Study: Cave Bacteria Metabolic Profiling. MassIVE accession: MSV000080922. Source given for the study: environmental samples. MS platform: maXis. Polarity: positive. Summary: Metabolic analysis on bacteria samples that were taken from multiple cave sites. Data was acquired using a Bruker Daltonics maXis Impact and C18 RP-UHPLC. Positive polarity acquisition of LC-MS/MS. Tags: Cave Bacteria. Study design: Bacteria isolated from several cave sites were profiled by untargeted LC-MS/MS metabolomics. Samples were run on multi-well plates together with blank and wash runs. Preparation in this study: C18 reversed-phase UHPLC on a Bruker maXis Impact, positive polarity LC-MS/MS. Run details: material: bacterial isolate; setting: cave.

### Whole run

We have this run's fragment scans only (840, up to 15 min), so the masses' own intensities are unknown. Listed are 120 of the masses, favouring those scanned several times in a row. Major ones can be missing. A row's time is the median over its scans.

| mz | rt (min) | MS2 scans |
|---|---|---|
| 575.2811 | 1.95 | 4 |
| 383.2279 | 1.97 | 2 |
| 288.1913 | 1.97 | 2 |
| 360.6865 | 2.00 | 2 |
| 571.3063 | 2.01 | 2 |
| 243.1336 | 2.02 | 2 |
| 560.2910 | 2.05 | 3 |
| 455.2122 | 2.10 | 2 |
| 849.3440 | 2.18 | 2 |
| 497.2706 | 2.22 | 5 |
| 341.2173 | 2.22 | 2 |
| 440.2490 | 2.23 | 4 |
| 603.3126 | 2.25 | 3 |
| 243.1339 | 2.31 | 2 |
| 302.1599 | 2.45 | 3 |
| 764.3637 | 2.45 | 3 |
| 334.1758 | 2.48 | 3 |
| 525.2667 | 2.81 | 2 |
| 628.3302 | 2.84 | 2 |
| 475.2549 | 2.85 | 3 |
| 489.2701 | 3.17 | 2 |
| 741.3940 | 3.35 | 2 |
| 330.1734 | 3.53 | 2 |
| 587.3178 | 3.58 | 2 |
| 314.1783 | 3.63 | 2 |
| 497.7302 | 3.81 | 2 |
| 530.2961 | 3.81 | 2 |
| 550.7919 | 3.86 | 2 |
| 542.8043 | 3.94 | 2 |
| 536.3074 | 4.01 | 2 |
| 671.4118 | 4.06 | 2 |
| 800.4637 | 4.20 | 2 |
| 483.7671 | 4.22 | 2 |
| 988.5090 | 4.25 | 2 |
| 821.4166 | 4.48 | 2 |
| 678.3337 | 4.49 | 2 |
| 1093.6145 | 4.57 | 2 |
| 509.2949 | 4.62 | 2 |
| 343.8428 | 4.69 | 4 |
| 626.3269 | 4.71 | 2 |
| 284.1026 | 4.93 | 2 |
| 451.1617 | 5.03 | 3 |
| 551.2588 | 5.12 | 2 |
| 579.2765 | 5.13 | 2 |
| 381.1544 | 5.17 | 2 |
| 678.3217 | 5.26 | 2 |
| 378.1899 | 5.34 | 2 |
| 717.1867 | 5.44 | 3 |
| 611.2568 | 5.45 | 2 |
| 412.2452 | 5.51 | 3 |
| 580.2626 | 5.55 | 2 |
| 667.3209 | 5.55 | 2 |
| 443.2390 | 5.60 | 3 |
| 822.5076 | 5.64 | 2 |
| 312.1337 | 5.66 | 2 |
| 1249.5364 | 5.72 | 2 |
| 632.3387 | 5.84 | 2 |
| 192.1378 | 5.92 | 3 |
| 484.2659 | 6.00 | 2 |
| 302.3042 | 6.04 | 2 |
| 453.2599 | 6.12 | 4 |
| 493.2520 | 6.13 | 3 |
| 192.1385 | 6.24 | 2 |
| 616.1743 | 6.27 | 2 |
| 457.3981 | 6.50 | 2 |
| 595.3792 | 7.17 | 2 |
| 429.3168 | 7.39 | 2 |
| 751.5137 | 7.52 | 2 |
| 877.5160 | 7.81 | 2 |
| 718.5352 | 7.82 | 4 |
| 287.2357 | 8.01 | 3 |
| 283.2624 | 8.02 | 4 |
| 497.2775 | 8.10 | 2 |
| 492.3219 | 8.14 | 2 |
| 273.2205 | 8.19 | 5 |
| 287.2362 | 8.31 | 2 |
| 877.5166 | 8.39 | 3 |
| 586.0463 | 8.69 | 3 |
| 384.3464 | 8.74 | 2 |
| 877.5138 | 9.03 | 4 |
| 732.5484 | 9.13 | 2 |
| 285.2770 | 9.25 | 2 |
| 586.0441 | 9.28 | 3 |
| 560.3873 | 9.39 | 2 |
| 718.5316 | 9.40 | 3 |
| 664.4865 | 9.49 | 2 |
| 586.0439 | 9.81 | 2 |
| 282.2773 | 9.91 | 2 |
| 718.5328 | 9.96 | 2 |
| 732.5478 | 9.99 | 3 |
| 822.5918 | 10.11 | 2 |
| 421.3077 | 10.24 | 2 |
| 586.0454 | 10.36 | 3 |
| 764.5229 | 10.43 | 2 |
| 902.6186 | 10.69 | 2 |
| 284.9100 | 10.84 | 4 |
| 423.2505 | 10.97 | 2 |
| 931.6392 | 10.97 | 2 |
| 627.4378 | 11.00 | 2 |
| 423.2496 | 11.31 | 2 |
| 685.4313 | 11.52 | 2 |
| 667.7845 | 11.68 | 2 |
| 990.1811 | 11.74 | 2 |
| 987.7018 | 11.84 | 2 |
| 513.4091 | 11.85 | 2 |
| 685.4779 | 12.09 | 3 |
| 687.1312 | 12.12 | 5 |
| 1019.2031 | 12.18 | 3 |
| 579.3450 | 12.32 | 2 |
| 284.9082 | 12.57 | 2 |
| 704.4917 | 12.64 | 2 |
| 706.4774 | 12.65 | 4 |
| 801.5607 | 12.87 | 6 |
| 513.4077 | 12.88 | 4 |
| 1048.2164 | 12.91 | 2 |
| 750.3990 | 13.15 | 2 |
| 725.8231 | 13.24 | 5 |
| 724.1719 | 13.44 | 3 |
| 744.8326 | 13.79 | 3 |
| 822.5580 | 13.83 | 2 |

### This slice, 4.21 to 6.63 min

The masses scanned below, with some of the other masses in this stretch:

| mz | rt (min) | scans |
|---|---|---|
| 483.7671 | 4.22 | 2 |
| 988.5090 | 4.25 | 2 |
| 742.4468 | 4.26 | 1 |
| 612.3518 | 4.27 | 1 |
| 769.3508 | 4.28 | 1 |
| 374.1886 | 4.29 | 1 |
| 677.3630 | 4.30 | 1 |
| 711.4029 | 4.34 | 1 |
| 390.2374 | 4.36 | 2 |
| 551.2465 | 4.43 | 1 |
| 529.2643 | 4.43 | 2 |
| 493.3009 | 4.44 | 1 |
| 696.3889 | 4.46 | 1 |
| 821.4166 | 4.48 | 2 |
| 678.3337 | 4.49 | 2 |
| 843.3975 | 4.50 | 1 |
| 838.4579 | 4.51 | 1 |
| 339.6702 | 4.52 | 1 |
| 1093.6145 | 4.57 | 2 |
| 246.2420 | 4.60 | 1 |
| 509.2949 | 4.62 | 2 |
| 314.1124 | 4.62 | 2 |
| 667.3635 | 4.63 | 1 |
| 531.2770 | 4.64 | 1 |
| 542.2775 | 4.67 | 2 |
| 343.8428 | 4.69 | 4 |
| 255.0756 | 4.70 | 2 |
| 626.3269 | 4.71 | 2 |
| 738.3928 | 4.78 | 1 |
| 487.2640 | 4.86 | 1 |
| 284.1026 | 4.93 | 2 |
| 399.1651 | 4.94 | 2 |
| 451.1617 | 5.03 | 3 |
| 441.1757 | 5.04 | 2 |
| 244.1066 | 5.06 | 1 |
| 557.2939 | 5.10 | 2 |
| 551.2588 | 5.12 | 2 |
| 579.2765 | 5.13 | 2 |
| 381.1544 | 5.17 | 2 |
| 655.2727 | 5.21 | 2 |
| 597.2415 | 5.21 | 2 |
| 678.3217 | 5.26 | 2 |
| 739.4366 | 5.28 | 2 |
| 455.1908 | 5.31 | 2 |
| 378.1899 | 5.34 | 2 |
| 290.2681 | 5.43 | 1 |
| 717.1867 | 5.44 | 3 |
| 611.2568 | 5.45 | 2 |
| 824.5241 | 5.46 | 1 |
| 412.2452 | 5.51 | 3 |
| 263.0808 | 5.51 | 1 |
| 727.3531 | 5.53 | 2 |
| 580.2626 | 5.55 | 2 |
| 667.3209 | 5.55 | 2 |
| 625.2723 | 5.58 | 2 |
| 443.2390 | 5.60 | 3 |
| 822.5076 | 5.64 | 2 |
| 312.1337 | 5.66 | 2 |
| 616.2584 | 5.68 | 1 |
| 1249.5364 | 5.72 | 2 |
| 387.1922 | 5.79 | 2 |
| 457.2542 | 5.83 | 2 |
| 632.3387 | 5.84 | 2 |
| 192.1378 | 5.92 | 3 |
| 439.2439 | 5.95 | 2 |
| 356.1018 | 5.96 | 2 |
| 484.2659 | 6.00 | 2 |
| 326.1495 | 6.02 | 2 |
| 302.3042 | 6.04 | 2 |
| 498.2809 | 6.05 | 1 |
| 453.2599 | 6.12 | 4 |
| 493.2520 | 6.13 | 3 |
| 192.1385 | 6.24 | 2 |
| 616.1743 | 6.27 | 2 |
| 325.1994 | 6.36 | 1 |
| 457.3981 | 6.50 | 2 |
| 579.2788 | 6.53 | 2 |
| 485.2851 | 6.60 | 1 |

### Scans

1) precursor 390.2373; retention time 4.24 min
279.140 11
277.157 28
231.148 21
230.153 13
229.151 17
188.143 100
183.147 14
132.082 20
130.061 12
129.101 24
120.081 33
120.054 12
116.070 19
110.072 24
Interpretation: Best ion formula, uncertain: C21H32N3O4+. A better scan would help confirm this. (p = 0.75).
Assigned peaks:
- 110.072: C5H8N3+
- 116.070: C5H10NO2+
- 120.081: C8H10N+
- 129.101: C6H13N2O+
- 130.061: C4H8N3O2+
- 132.082: C9H10N+
- 188.143: C13H18N+
- 230.153: C15H20NO+ (C6H12N2O3 lost)
- 231.148: C14H19N2O+ (C7H13NO3 lost)
- 279.140: C19H19O2+

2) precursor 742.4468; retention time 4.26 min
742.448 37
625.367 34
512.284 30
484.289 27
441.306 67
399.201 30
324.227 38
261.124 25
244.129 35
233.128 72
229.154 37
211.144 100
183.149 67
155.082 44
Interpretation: Tentatively CCC(C)C(NC(=O)C(NC(=O)C1CCCN1C(=O)C(Cc1ccccc1)NC(=O)C1CCCN1C(=O)CN)C(C)CC)C(=O)NC(C(=O)O)C(C)C or a related isomer (C38H59N7O8, [M+H]+). (p = 0.52). Likely class: Polypeptides.
Possible structures for C38H59N7O8 [M+H]+ (probability):
- CCC(C)C(NC(=O)C(NC(=O)C1CCCN1C(=O)C(Cc1ccccc1)NC(=O)C1CCCN1C(=O)CN)C(C)CC)C(=O)NC(C(=O)O)C(C)C: 0.29
- CCC(C)C(NC(=O)C1CCCN1C(=O)C(Cc1ccccc1)NC(=O)C1CCCN1C(=O)CN)C(=O)NC(CC(C)C)C(=O)NC(C(=O)O)C(C)C: 0.22
- not listed: 0.49
Assigned peaks:
- 155.082: C7H11N2O2+
- 183.149: C10H19N2O+
- 211.144: C11H19N2O2+
- 229.154: C11H21N2O3+
- 233.128: C13H17N2O2+
- 261.124: C14H17N2O3+
- 742.448: C38H60N7O8+ precursor

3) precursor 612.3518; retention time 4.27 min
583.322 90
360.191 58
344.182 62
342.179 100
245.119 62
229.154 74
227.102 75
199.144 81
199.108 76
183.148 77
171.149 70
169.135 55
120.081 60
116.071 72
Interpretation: By mass alone: 116.071 C5H10NO2+. No confident formula. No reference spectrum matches.

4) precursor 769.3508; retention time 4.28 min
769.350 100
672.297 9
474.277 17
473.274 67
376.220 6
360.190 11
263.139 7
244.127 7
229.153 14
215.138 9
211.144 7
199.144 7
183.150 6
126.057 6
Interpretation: Ion C39H50N6NaO9+, likely [M+Na]+ of C39H50N6O9; structure open. Another ion of the same compound would help confirm this. (p = 0.80).
Assigned peaks:
- 183.150: C10H19N2O+
- 769.350: C39H50N6NaO9+ precursor

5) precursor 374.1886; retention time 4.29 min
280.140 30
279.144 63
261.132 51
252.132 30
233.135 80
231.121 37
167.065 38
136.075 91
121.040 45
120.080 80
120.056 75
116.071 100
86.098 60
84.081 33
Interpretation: By mass alone: 116.071 C5H10NO2+, 86.098 C5H12N+, 84.081 C5H10N+. Possible markers: 86.098 (leucine or isoleucine immonium), 84.081 (lysine or pipecolate immonium). No confident formula. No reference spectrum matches.

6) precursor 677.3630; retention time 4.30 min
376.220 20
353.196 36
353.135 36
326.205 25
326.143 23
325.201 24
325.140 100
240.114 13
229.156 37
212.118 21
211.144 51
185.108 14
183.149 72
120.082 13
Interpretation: Ion C36H49N6O7+, likely [M+H]+ of C36H48N6O7; structure open. (p = 0.91). Likely class: Polypeptides. A better scan would help confirm this.
Assigned peaks:
- 120.082: C8H10N+
- 183.149: C10H19N2O+
- 185.108: C12H13N2+
- 211.144: C11H19N2O2+
- 212.118: C13H14N3+
- 229.156: C11H21N2O3+
- 240.114: C14H14N3O+

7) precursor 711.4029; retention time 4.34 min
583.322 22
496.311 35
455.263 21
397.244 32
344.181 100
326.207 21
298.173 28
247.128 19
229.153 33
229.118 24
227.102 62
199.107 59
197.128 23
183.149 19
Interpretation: No confident formula. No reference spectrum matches.

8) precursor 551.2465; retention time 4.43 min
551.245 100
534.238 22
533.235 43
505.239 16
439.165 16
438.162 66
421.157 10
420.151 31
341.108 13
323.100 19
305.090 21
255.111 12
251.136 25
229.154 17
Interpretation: Best ion formula, uncertain: C27H36N4NaO7+. A better scan would help confirm this. (p = 0.69).
Assigned peaks:
- 420.151: C21H23N3NaO5+ (C6H13NO2 lost)
- 505.239: C26H34N4NaO5+ (CH2O2 lost)
- 533.235: C27H34N4NaO6+ (H2O lost)
- 551.245: C27H36N4NaO7+ precursor

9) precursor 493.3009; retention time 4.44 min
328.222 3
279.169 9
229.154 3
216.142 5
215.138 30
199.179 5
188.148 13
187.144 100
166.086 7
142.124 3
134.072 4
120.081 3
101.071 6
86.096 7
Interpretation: Ion C25H41N4O6+, likely [M+H]+ of C25H40N4O6; structure open. (p = 0.96).
Possible structures for C25H40N4O6 [M+H]+ (probability):
- CC(C)CC(NC(=O)C(CC(C)C)NC(=O)C(N)C(C)O)C(=O)NC(Cc1ccccc1)C(=O)O (in silico): 0.06
- CCC(C)C(NC(=O)C(N)C(C)O)C(=O)NC(CC(C)C)C(=O)NC(Cc1ccccc1)C(=O)O (in silico): 0.04
- not listed: 0.90
Assigned peaks:
- 86.096: C5H12N+
- 101.071: C4H9N2O+
- 166.086: C9H12NO2+
- 187.144: C9H19N2O2+
- 199.179: C11H23N2O+
- 215.138: C10H19N2O3+

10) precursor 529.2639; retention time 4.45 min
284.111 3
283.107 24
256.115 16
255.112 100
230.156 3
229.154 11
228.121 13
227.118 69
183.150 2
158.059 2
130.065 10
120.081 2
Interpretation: Best ion formula, uncertain: C27H37N4O7+. Another ion of the same compound would help confirm this. (p = 0.62).
Assigned peaks:
- 130.065: C9H8N+
- 227.118: C14H15N2O+
- 229.154: C11H21N2O3+
- 255.112: C15H15N2O2+

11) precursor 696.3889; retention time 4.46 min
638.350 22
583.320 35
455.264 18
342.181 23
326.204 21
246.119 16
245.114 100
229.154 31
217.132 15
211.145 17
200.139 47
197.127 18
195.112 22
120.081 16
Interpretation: No confident formula. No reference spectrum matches.

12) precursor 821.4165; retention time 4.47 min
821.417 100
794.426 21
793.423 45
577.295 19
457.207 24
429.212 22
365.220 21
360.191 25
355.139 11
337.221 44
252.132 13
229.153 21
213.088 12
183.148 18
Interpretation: Ion C41H57N8O10+, likely [M+H]+ of C41H56N8O10; structure open. (p = 0.79).
Assigned peaks:
- 793.423: C40H57N8O9+ (CO lost)
- 821.417: C41H57N8O10+ precursor

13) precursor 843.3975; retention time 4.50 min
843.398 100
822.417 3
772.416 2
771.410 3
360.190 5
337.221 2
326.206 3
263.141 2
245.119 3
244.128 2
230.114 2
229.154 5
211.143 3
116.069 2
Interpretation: Appears at about the same time as scan 12, and together they fit one molecule, C41H56N8O10, as [M+H]+ there and [M+Na]+ here. That would make the ion C41H56N8NaO10+.

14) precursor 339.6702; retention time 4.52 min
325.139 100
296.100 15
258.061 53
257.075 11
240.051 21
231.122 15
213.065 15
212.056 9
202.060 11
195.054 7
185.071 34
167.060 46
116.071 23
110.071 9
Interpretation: By mass alone: 116.071 C5H10NO2+. No confident formula. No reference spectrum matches.

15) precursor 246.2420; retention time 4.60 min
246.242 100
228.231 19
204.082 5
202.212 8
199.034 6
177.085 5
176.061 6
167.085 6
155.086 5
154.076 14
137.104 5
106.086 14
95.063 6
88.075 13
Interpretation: Best ion formula, uncertain: C14H32NO2+.

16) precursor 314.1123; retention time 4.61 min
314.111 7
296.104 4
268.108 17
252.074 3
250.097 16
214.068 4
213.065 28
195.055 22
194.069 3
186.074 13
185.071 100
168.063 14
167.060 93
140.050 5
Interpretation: [M+H]+ of C16H15N3O4; best candidate, uncertain: CC(O)C(NC(=O)c1cc2c(cn1)[nH]c1ccccc12)C(=O)O. (p = 0.61).
Possible structures for C16H15N3O4 [M+H]+ (probability):
- CC(O)C(NC(=O)c1cc2c(cn1)[nH]c1ccccc12)C(=O)O: 0.61
- CC(O)C(NC(=O)c1nccc2c1[nH]c1ccccc12)C(=O)O (in silico): 0.04
- not listed: 0.35
Assigned peaks:
- 140.050: C10H6N+ (C6H10N2O4 lost)
- 167.060: C11H7N2+ (C5H9NO4 lost)
- 185.071: C11H9N2O+ (C5H7NO3 lost)
- 195.055: C12H7N2O+ (C4H9NO3 lost)
- 213.065: C12H9N2O2+ (C4H7NO2 lost)
- 250.097: C15H12N3O+ (CH2O2 + H2O lost)
- 268.108: C15H14N3O2+ (CH2O2 lost)

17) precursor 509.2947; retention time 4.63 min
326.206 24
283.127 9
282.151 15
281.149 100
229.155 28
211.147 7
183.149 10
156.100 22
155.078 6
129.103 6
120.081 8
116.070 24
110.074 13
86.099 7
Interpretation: Ion C25H41N4O7+, likely [M+H]+ of C25H40N4O7; structure open. (p = 0.86). Likely class: Polypeptides. A better scan would help confirm this.
Assigned peaks:
- 116.070: C5H10NO2+
- 120.081: C8H10N+
- 129.103: C6H13N2O+
- 183.149: C10H19N2O+
- 229.155: C11H21N2O3+
- 326.206: C16H28N3O4+ (C9H13NO3 lost)

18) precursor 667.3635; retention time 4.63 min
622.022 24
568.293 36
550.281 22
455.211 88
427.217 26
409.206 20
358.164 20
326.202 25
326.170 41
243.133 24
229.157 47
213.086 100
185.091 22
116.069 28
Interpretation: Best ion formula, uncertain: C34H48N7O7+. What was isolated is the M+1 isotope of that ion. (p = 0.60)

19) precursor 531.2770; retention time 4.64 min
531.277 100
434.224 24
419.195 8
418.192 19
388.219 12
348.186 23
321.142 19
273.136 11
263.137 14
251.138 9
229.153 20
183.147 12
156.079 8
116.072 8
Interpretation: Comes out with scan 17, and together they fit one molecule, C25H40N4O7, as [M+H]+ there and [M+Na]+ here. The ion is then C25H40N4NaO7+.
Assigned peaks:
- 116.072: C5H10NO2+
- 156.079: C9H11NNa+
- 183.147: C8H20N2NaO+
- 418.192: C19H29N3NaO6+ (C6H11NO lost)
- 434.224: C20H33N3NaO6+ (C5H7NO lost)
- 531.277: C25H40N4NaO7+ precursor

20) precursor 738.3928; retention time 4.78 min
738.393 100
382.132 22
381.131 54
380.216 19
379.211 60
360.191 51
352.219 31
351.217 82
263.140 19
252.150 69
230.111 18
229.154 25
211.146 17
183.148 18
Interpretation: No confident formula. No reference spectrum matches.

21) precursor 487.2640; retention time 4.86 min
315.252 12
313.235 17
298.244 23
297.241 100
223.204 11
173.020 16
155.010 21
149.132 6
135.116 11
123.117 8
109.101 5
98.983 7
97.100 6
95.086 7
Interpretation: By mass alone: 97.100 C7H13+, 95.086 C7H11+. Ranked ion formulas (unconfirmed): C21H44O10P+, score 0.09; C23H39N2O9+, score 0.08. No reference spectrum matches.

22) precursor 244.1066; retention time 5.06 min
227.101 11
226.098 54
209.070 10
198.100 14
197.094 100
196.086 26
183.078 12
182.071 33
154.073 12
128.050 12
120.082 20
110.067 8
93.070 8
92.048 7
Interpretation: Best ion formula, uncertain: C13H14N3O2+. (p = 0.58).
Assigned peaks:
- 92.048: C6H6N+ (C7H8N2O2 lost)
- 93.070: C7H9+ (C6H5N3O2 lost)
- 120.082: C8H10N+ (C5H4N2O2 lost)
- 128.050: C9H6N+ (C4H8N2O2 lost)
- 182.071: C11H8N3+ (C2H6O2 lost)
- 196.086: C12H10N3+ (CH4O2 lost)
- 209.070: C13H9N2O+ (H2O + NH3 lost)
- 226.098: C13H12N3O+ (H2O lost)

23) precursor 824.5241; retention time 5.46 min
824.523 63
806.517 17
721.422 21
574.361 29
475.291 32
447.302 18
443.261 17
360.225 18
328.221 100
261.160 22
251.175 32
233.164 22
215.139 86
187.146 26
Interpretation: Neutral losses: H2O to 806.517. No confident formula. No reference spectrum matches.

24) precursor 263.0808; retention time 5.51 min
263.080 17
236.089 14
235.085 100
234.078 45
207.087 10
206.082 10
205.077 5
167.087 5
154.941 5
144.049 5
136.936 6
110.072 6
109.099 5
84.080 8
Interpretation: Ion C16H11N2O2+, likely [M+H]+ of C16H10N2O2; structure open. A better scan would help confirm this. (p = 0.75).
Possible structures for C16H10N2O2 [M+H]+ (probability):
- 2,3-bis(furan-2-yl)quinoxaline, c1coc(-c2nc3ccccc3nc2-c2ccco2)c1: 0.27
- 3,8-dihydroindolo[7,6-g]indole-1,6-dicarbaldehyde, O=Cc1c[nH]c2c1ccc1c2ccc2c(C=O)c[nH]c21: 0.05
- 2-(furan-2-yl)-3-(furan-3-yl)quinoxaline, c1coc(-c2nc3ccccc3nc2-c2ccoc2)c1: 0.03
- not listed: 0.65
Assigned peaks:
- 167.087: C13H11+ (C3N2O2 lost)
- 205.077: C14H9N2+ (C2H2O2 lost)
- 235.085: C15H11N2O+ (CO lost)
- 263.080: C16H11N2O2+ precursor

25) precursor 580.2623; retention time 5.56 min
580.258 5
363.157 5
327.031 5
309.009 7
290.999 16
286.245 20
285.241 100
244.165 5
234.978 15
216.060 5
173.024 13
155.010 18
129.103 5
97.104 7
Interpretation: The ion is C22H48NO12P2+. (p = 0.91). Likely class: Glycerophospholipids.
Assigned peaks:
- 155.010: C3H8O5P+
- 285.241: C17H33O3+
- 580.258: C22H48NO12P2+ precursor

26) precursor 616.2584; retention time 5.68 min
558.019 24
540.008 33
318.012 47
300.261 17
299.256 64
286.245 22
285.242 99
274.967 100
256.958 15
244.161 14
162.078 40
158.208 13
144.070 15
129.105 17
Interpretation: No confident formula. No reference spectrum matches.

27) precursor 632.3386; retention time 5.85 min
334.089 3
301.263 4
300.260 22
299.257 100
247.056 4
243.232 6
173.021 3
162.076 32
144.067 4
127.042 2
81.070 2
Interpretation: The ion is C27H55NO13P+. (p = 0.99).
Assigned peaks:
- 144.067: C6H10NO3+
- 162.076: C6H12NO4+
- 243.232: C15H31O2+
- 299.257: C18H35O3+

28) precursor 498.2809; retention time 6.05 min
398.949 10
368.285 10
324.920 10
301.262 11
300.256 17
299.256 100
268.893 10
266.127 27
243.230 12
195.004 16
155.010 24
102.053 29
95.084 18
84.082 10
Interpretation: By mass alone: 102.053 C4H8NO2+, 84.082 C5H10N+. No confident formula. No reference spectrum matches.

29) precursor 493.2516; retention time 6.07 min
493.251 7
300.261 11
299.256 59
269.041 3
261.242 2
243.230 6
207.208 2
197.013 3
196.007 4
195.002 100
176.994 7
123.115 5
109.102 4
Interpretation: Lipid LPG 15:0 (C21H43O9P, [M+Na]+); chains and positions are not fixed. (p = 0.92).
Assigned peaks:
- 195.002: C3H9NaO6P+
- 243.230: C15H31O2+
- 299.256: C18H35O3+ (C3H8NaO6P lost)
- 493.251: C21H43NaO9P+ precursor

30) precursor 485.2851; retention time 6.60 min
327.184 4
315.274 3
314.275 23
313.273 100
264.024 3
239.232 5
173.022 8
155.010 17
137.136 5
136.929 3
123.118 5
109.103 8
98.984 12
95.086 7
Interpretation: Level 3: C22H45O9P | [M+H]+ | LPG 16:0 or isomer. Compound class: lysophosphatidylglycerol.
Assigned peaks:
- 109.103: C8H13+
- 155.010: C3H8O5P+
- 313.273: C19H37O3+ (C3H9O6P lost)

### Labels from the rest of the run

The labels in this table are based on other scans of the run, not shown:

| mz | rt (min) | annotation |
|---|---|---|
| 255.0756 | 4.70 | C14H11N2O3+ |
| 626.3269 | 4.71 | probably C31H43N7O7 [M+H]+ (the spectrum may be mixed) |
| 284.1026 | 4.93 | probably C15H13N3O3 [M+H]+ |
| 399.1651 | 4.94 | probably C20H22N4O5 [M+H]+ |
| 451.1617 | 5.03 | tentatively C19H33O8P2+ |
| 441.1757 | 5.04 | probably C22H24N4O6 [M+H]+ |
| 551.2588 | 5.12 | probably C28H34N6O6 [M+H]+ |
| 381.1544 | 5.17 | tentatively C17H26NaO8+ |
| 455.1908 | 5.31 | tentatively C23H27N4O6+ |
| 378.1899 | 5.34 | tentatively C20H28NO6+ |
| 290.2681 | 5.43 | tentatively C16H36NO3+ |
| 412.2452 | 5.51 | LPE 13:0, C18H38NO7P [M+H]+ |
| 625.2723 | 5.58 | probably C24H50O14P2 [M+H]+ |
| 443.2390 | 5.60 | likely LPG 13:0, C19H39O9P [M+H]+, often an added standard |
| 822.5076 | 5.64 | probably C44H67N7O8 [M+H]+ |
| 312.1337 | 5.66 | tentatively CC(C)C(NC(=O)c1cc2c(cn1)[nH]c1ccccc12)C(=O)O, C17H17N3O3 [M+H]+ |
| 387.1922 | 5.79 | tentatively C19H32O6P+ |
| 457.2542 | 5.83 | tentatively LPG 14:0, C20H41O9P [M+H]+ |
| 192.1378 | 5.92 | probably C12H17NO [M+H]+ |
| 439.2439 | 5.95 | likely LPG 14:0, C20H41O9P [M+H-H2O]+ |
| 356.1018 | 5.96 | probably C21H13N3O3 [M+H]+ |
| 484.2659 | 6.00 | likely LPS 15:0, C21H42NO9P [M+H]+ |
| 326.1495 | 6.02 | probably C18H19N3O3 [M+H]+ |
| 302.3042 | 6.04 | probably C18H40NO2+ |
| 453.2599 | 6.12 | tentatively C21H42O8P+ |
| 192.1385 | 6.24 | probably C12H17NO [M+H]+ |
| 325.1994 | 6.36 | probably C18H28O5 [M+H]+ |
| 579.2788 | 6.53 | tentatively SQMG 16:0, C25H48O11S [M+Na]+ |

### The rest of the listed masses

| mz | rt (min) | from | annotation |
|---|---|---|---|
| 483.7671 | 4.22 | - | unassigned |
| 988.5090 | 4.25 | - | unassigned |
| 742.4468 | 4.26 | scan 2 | tentatively CCC(C)C(NC(=O)C(NC(=O)C1CCCN1C(=O)C(Cc1ccccc1)NC(=O)C1CCCN1C(=O)CN)C(C)CC)C(=O)NC(C(=O)O)C(C)C or an isomer, C38H59N7O8 [M+H]+ |
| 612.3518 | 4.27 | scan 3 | unassigned |
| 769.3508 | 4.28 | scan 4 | probably C39H50N6O9 [M+Na]+ |
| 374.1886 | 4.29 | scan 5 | unassigned |
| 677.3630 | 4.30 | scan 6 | probably C36H48N6O7 [M+H]+ |
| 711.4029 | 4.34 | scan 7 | unassigned |
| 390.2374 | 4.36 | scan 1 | tentatively C21H32N3O4+ |
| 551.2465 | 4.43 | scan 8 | tentatively C27H36N4NaO7+ |
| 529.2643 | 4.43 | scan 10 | tentatively C27H37N4O7+ |
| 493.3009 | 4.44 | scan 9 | probably C25H40N4O6 [M+H]+ |
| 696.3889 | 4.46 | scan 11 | unassigned |
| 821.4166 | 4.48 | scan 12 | probably C41H56N8O10 [M+H]+ |
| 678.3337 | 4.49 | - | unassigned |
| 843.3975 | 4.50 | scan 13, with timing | probably [M+Na]+ of the molecule that gives 821.4166 (C41H56N8O10) |
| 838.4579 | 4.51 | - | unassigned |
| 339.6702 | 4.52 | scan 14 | unassigned |
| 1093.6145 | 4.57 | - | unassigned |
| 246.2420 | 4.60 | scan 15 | tentatively C14H32NO2+ |
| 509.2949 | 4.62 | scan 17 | probably C25H40N4O7 [M+H]+ |
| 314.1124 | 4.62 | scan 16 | tentatively CC(O)C(NC(=O)c1cc2c(cn1)[nH]c1ccccc12)C(=O)O, C16H15N3O4 [M+H]+ |
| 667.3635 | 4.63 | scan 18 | perhaps an isotope peak of C34H48N7O7+ |
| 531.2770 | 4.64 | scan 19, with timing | probably [M+Na]+ of the molecule that gives 509.2949 (C25H40N4O7) |
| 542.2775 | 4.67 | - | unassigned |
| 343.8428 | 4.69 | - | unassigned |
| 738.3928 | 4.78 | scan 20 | unassigned |
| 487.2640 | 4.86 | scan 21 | unassigned |
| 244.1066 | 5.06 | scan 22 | tentatively C13H14N3O2+ |
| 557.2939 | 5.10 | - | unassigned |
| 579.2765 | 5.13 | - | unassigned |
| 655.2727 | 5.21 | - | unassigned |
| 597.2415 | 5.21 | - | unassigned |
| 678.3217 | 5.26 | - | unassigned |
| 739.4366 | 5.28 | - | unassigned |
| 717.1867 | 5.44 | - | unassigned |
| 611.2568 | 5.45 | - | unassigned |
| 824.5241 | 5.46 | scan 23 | unassigned |
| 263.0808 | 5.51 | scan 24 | probably C16H10N2O2 [M+H]+ |
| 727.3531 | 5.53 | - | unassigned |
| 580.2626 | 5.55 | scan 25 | C22H48NO12P2+ |
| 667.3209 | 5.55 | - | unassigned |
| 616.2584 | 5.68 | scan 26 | unassigned |
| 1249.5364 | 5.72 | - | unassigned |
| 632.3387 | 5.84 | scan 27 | C27H55NO13P+ |
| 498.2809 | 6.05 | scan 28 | unassigned |
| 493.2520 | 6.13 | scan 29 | LPG 15:0, C21H43O9P [M+Na]+ |
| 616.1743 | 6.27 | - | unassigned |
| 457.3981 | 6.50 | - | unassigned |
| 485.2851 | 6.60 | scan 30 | tentatively LPG 16:0 or an isomer, C22H45O9P [M+H]+ |

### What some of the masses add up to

- At 4.48 min, 2 masses probably come from one molecule, C41H56N8O10: 821.4166 [M+H]+ and 843.3975 [M+Na]+.
- At 4.62 min, 2 masses probably come from one molecule, C25H40N4O7: 509.2949 [M+H]+ and 531.2770 [M+Na]+.